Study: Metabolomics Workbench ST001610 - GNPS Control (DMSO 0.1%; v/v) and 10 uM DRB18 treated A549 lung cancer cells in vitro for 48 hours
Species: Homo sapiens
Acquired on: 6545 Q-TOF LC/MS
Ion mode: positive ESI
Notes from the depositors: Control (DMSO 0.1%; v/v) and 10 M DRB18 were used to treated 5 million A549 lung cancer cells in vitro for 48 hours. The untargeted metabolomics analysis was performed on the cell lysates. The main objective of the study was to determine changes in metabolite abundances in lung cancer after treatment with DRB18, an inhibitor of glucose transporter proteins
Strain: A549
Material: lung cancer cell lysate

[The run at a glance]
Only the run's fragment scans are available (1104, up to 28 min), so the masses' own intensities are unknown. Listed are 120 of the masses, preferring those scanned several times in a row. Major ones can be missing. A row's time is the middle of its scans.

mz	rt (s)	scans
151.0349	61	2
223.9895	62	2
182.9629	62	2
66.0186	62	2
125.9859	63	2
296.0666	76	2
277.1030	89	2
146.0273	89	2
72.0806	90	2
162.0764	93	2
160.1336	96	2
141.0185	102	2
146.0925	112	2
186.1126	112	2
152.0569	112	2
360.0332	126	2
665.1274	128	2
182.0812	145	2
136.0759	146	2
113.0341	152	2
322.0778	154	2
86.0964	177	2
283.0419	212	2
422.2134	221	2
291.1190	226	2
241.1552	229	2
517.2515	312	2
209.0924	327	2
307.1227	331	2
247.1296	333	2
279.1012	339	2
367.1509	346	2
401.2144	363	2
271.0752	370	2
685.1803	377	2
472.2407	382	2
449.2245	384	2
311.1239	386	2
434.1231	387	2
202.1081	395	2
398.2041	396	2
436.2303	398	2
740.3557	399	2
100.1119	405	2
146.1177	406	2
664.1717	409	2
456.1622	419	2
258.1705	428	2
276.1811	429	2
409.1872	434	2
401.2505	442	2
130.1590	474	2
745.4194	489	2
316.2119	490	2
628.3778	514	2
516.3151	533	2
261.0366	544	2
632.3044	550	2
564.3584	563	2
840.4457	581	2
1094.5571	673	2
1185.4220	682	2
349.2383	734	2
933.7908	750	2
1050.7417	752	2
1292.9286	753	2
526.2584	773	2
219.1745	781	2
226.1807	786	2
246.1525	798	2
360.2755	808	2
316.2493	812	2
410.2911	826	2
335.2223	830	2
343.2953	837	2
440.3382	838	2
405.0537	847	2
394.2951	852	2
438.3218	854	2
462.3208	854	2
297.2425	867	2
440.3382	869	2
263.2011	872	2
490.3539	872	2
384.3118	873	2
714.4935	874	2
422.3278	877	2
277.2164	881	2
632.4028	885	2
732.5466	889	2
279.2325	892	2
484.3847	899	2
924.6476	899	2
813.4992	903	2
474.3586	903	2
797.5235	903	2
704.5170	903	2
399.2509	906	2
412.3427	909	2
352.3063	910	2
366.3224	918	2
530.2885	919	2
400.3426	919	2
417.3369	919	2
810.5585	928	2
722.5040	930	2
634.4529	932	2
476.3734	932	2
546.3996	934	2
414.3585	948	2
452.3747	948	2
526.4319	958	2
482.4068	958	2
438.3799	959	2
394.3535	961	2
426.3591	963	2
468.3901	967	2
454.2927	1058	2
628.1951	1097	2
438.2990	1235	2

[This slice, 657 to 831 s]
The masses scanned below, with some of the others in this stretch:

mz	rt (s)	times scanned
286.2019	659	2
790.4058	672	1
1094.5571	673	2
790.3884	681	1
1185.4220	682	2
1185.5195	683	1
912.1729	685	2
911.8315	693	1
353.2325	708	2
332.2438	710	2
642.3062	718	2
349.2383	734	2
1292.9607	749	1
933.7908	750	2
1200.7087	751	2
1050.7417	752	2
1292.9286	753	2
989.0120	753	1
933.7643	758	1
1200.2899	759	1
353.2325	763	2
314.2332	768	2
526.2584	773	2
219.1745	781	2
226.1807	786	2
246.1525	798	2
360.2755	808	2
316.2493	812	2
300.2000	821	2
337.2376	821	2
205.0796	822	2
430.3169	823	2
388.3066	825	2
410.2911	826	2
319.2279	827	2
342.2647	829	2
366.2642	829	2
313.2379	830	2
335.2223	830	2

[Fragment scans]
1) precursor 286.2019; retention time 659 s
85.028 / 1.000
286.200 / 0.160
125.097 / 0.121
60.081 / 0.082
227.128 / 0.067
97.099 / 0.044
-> Assigned product ions: 85.028 C4H5O2+, 60.081 C3H10N+. Composition C15H28NO4+; not identified further. Class: Fatty Acyls.

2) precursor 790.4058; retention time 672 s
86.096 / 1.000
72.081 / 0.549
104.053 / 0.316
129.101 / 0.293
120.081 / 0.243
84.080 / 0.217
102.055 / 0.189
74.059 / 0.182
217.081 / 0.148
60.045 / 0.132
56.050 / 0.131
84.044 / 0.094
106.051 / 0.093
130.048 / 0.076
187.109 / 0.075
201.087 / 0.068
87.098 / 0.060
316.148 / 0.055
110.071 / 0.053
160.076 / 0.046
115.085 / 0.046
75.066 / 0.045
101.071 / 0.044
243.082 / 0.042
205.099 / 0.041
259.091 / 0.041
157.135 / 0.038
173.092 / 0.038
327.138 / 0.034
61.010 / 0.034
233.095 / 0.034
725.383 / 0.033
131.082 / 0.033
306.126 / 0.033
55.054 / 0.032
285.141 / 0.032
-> Small ions: 120.081 C8H10N+, 102.055 C4H8NO2+, 86.096 C5H12N+, 74.059 C3H8NO+, 72.081 C4H10N+. Commonly read as 120.081 (phenylalanine immonium), 86.096 (leucine or isoleucine immonium), though other structures fit. No confident formula. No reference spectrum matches.

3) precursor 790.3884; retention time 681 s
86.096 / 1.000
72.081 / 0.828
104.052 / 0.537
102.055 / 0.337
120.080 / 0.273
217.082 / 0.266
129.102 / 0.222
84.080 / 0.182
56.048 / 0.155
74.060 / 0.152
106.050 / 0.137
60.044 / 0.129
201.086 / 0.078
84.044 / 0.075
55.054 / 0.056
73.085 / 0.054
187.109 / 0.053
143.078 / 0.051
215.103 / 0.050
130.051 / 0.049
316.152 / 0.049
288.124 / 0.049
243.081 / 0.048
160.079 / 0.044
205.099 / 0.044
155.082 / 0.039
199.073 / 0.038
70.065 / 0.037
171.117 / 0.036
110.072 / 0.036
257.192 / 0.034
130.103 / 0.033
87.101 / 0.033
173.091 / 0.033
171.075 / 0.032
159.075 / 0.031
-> Small ions: 120.080 C8H10N+, 102.055 C4H8NO2+, 86.096 C5H12N+, 84.080 C5H10N+, 72.081 C4H10N+. Commonly read as 120.080 (phenylalanine immonium), 86.096 (leucine or isoleucine immonium), 84.080 (lysine or pipecolate immonium), though other structures fit. No confident formula. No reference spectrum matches.

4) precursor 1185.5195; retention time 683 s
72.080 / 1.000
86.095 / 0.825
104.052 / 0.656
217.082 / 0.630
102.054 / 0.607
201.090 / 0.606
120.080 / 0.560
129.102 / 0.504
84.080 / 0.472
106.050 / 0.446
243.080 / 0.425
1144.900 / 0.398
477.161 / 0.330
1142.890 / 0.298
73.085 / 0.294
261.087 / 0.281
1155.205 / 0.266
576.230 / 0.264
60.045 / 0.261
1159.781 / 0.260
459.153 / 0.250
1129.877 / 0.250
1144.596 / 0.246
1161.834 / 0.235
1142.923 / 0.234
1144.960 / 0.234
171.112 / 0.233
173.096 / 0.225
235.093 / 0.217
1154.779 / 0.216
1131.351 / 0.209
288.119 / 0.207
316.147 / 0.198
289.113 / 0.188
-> Small ions: 129.102 C6H13N2O+, 120.080 C8H10N+, 102.054 C4H8NO2+, 84.080 C5H10N+, 72.080 C4H10N+. Commonly read as 120.080 (phenylalanine immonium), 84.080 (lysine or pipecolate immonium), though other structures fit. No confident formula. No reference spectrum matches.

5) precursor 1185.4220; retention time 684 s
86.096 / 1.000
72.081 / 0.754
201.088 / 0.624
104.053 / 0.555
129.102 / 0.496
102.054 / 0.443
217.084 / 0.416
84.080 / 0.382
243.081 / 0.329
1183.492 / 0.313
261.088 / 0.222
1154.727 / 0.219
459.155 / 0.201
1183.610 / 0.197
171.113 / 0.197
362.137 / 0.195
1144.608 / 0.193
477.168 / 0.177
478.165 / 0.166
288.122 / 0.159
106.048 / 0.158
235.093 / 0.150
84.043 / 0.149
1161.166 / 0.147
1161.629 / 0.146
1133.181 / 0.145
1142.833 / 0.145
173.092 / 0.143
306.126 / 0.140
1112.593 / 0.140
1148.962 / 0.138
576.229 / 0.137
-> Small ions: 129.102 C6H13N2O+, 102.054 C4H8NO2+, 86.096 C5H12N+, 84.080 C5H10N+, 72.081 C4H10N+. Commonly read as 86.096 (leucine or isoleucine immonium), 84.080 (lysine or pipecolate immonium), though other structures fit. No confident formula. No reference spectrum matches.

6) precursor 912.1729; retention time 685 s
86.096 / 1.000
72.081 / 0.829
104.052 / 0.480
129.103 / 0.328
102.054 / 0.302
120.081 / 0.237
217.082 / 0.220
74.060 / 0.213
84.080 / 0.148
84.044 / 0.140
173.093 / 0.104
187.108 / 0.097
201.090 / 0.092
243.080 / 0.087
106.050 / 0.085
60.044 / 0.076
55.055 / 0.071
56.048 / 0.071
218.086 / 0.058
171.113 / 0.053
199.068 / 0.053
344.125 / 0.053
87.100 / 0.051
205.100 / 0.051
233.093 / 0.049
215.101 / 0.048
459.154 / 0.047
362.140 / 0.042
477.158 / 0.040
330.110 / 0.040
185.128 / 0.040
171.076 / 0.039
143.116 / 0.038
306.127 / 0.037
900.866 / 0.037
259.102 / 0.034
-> Small ions: 129.103 C6H13N2O+, 102.054 C4H8NO2+, 86.096 C5H12N+, 74.060 C3H8NO+, 72.081 C4H10N+. Commonly read as 86.096 (leucine or isoleucine immonium), though other structures fit. No confident formula. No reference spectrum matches.

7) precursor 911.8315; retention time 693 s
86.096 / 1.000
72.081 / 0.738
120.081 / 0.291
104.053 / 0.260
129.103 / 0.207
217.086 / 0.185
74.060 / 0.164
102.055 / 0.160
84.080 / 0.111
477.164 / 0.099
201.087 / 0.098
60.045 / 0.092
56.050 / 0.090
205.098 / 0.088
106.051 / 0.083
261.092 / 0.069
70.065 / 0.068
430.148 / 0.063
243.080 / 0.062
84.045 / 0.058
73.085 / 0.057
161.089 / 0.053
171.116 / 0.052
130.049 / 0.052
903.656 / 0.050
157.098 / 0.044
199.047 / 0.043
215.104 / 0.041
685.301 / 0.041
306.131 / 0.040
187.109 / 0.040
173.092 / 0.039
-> Small ions: 120.081 C8H10N+, 102.055 C4H8NO2+, 86.096 C5H12N+, 74.060 C3H8NO+, 72.081 C4H10N+. Commonly read as 120.081 (phenylalanine immonium), 86.096 (leucine or isoleucine immonium), though other structures fit. No confident formula. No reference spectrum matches.

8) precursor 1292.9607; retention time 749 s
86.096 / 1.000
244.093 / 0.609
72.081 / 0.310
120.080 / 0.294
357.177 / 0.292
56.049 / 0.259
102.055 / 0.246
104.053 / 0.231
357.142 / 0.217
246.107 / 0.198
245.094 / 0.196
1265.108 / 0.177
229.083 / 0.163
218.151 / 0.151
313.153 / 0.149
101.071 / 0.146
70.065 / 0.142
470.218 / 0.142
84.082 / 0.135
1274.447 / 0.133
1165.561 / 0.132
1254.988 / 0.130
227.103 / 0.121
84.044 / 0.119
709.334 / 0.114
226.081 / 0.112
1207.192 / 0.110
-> Small ions: 120.080 C8H10N+, 102.055 C4H8NO2+, 86.096 C5H12N+, 72.081 C4H10N+, 56.049 C3H6N+. Commonly read as 120.080 (phenylalanine immonium), 86.096 (leucine or isoleucine immonium), though other structures fit. No confident formula. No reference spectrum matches.

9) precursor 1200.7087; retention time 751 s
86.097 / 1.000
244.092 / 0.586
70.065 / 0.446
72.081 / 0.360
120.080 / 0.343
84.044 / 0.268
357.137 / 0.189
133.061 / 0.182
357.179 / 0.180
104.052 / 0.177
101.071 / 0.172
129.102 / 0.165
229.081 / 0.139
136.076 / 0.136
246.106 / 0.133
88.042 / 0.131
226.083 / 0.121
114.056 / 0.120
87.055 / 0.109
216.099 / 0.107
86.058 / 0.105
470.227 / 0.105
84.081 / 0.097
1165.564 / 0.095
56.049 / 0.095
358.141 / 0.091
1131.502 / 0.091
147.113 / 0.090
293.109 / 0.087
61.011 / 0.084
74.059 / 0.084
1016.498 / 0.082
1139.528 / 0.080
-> Small ions: 120.080 C8H10N+, 86.097 C5H12N+, 84.044 C4H6NO+, 72.081 C4H10N+, 70.065 C4H8N+. Commonly read as 120.080 (phenylalanine immonium), 86.097 (leucine or isoleucine immonium), 84.044 (glutamate or glutamine fragment), though other structures fit. No confident formula. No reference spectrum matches.

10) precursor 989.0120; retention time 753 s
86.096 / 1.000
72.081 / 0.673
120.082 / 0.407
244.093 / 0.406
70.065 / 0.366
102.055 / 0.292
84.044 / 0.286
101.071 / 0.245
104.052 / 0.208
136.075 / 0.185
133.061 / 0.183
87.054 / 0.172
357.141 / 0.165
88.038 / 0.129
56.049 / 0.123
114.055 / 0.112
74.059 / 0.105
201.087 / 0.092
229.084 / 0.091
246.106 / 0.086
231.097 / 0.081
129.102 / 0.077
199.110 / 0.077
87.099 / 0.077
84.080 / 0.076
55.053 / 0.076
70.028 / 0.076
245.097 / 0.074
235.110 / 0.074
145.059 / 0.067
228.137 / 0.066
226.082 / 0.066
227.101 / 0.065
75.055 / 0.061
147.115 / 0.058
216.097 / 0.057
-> Small ions: 102.055 C4H8NO2+, 86.096 C5H12N+, 84.044 C4H6NO+, 72.081 C4H10N+, 70.065 C4H8N+. Commonly read as 86.096 (leucine or isoleucine immonium), 84.044 (glutamate or glutamine fragment), 70.065 (proline immonium), though other structures fit. No confident formula. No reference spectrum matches.

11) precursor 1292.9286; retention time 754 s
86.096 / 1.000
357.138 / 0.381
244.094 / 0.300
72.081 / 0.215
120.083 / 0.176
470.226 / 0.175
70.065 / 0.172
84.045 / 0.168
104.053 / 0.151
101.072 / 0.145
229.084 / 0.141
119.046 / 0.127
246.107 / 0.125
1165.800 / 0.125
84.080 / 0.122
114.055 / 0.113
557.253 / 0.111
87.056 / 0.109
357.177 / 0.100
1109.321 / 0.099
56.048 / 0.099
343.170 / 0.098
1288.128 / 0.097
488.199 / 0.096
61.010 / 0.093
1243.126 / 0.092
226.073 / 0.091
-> Small ions: 86.096 C5H12N+, 84.080 C5H10N+, 84.045 C4H6NO+, 72.081 C4H10N+, 70.065 C4H8N+. Commonly read as 86.096 (leucine or isoleucine immonium), 84.045 (glutamate or glutamine fragment), 70.065 (proline immonium), though other structures fit. No confident formula. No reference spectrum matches.

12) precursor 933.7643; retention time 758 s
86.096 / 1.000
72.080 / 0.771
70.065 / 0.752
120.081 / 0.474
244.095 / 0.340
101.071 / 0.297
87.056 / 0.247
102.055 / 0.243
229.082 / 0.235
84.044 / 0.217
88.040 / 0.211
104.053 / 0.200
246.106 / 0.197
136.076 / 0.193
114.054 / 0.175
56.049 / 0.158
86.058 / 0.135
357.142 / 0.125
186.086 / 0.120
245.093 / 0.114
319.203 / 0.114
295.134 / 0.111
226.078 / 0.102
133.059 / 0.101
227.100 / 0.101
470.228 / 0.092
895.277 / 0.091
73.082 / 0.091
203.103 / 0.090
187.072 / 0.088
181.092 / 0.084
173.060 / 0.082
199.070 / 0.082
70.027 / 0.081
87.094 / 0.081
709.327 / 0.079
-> Small ions: 120.081 C8H10N+, 101.071 C4H9N2O+, 86.096 C5H12N+, 72.080 C4H10N+, 70.065 C4H8N+. Commonly read as 120.081 (phenylalanine immonium), 86.096 (leucine or isoleucine immonium), 70.065 (proline immonium), though other structures fit. No confident formula. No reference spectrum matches.

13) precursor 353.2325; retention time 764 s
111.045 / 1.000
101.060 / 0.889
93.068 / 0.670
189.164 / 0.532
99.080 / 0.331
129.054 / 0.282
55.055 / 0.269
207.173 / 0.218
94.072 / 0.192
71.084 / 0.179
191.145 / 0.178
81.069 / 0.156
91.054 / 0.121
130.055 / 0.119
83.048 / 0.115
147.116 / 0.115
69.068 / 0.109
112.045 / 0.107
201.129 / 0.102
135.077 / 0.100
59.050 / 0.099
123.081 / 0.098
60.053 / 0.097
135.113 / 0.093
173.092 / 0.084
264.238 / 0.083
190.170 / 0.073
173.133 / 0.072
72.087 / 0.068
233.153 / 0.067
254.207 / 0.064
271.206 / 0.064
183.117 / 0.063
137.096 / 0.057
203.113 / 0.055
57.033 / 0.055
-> Losses from the precursor: C6H10O4 to 207.173. Assigned product ions: 189.164 C14H21+, 129.054 C6H9O3+, 111.045 C6H7O2+, 101.060 C5H9O2+, 99.080 C6H11O+, 55.055 C4H7+. Composition C20H33O5+; not identified further.
Candidates for C20H34O6 [M+H-H2O]+, with the chance of each: 6,15-diketo-13,14-dihydroprostaglandinf1alpha, CCCCCC(=O)CCC1C(O)CC(O)C1CC(=O)CCCCC(=O)O, p=0.22; not listed, p=0.78

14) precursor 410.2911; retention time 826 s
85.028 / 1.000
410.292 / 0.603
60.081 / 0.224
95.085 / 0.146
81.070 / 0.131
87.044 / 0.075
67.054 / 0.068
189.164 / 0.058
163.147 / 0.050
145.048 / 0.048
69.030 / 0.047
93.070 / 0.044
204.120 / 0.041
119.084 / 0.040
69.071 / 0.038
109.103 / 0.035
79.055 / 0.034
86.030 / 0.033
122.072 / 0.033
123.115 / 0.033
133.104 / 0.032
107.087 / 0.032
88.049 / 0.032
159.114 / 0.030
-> Fragment formulas: 95.085 C7H11+, 85.028 C4H5O2+, 60.081 C3H10N+. Lipid: CAR 16:3;O (C23H39NO5, [M+H]+).

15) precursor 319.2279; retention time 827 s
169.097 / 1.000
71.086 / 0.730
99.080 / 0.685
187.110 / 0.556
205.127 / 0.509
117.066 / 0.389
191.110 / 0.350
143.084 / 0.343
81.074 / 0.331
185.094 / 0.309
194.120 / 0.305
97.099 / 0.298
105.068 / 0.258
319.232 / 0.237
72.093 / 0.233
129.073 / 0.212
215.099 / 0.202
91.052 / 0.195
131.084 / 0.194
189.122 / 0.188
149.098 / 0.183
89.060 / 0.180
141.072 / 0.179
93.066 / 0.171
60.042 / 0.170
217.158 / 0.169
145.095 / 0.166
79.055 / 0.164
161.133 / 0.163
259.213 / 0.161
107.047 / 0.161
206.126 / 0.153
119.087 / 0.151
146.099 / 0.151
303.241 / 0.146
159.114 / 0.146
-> Peaks explained: 217.158 C15H21O+, 161.133 C12H17+, 99.080 C6H11O+, 79.055 C6H7+, 71.086 C5H11+. Tentative composition C20H31O3+. Much of the strong signal is not assigned to this ion.

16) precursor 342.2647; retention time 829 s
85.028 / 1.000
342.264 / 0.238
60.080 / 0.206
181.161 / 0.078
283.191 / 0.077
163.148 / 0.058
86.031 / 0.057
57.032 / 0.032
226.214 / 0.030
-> Fragment formulas: 283.191 C16H27O4+, 163.148 C12H19+, 85.028 C4H5O2+, 60.080 C3H10N+. Level 3: CAR 12:1 | C19H35NO4 | [M+H]+.

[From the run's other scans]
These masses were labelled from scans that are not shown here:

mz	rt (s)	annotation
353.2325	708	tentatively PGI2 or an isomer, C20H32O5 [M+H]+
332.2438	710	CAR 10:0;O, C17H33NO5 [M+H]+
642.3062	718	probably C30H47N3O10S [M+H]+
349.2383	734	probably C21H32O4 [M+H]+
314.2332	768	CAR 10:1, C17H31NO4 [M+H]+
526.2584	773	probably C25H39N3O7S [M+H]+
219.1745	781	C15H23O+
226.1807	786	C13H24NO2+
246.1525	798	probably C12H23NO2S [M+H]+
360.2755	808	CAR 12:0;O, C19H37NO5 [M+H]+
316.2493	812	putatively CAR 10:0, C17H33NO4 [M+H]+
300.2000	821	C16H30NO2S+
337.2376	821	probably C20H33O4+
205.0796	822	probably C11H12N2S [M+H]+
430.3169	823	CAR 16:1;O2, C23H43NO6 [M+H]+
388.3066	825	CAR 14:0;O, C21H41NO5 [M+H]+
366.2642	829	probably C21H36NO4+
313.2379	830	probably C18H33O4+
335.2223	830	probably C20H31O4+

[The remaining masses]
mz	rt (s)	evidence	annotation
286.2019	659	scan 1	C15H28NO4+
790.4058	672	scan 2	not assigned
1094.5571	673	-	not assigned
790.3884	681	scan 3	not assigned
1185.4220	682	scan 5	not assigned
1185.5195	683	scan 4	not assigned
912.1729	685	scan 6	not assigned
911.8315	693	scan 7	not assigned
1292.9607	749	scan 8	not assigned
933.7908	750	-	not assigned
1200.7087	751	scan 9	not assigned
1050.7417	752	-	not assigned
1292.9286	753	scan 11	not assigned
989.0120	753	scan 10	not assigned
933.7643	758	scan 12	not assigned
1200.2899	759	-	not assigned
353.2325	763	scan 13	C20H33O5+
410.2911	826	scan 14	CAR 16:3;O, C23H39NO5 [M+H]+
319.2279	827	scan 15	tentatively C20H31O3+ (the spectrum may be mixed)
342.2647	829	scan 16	CAR 12:1, C19H35NO4 [M+H]+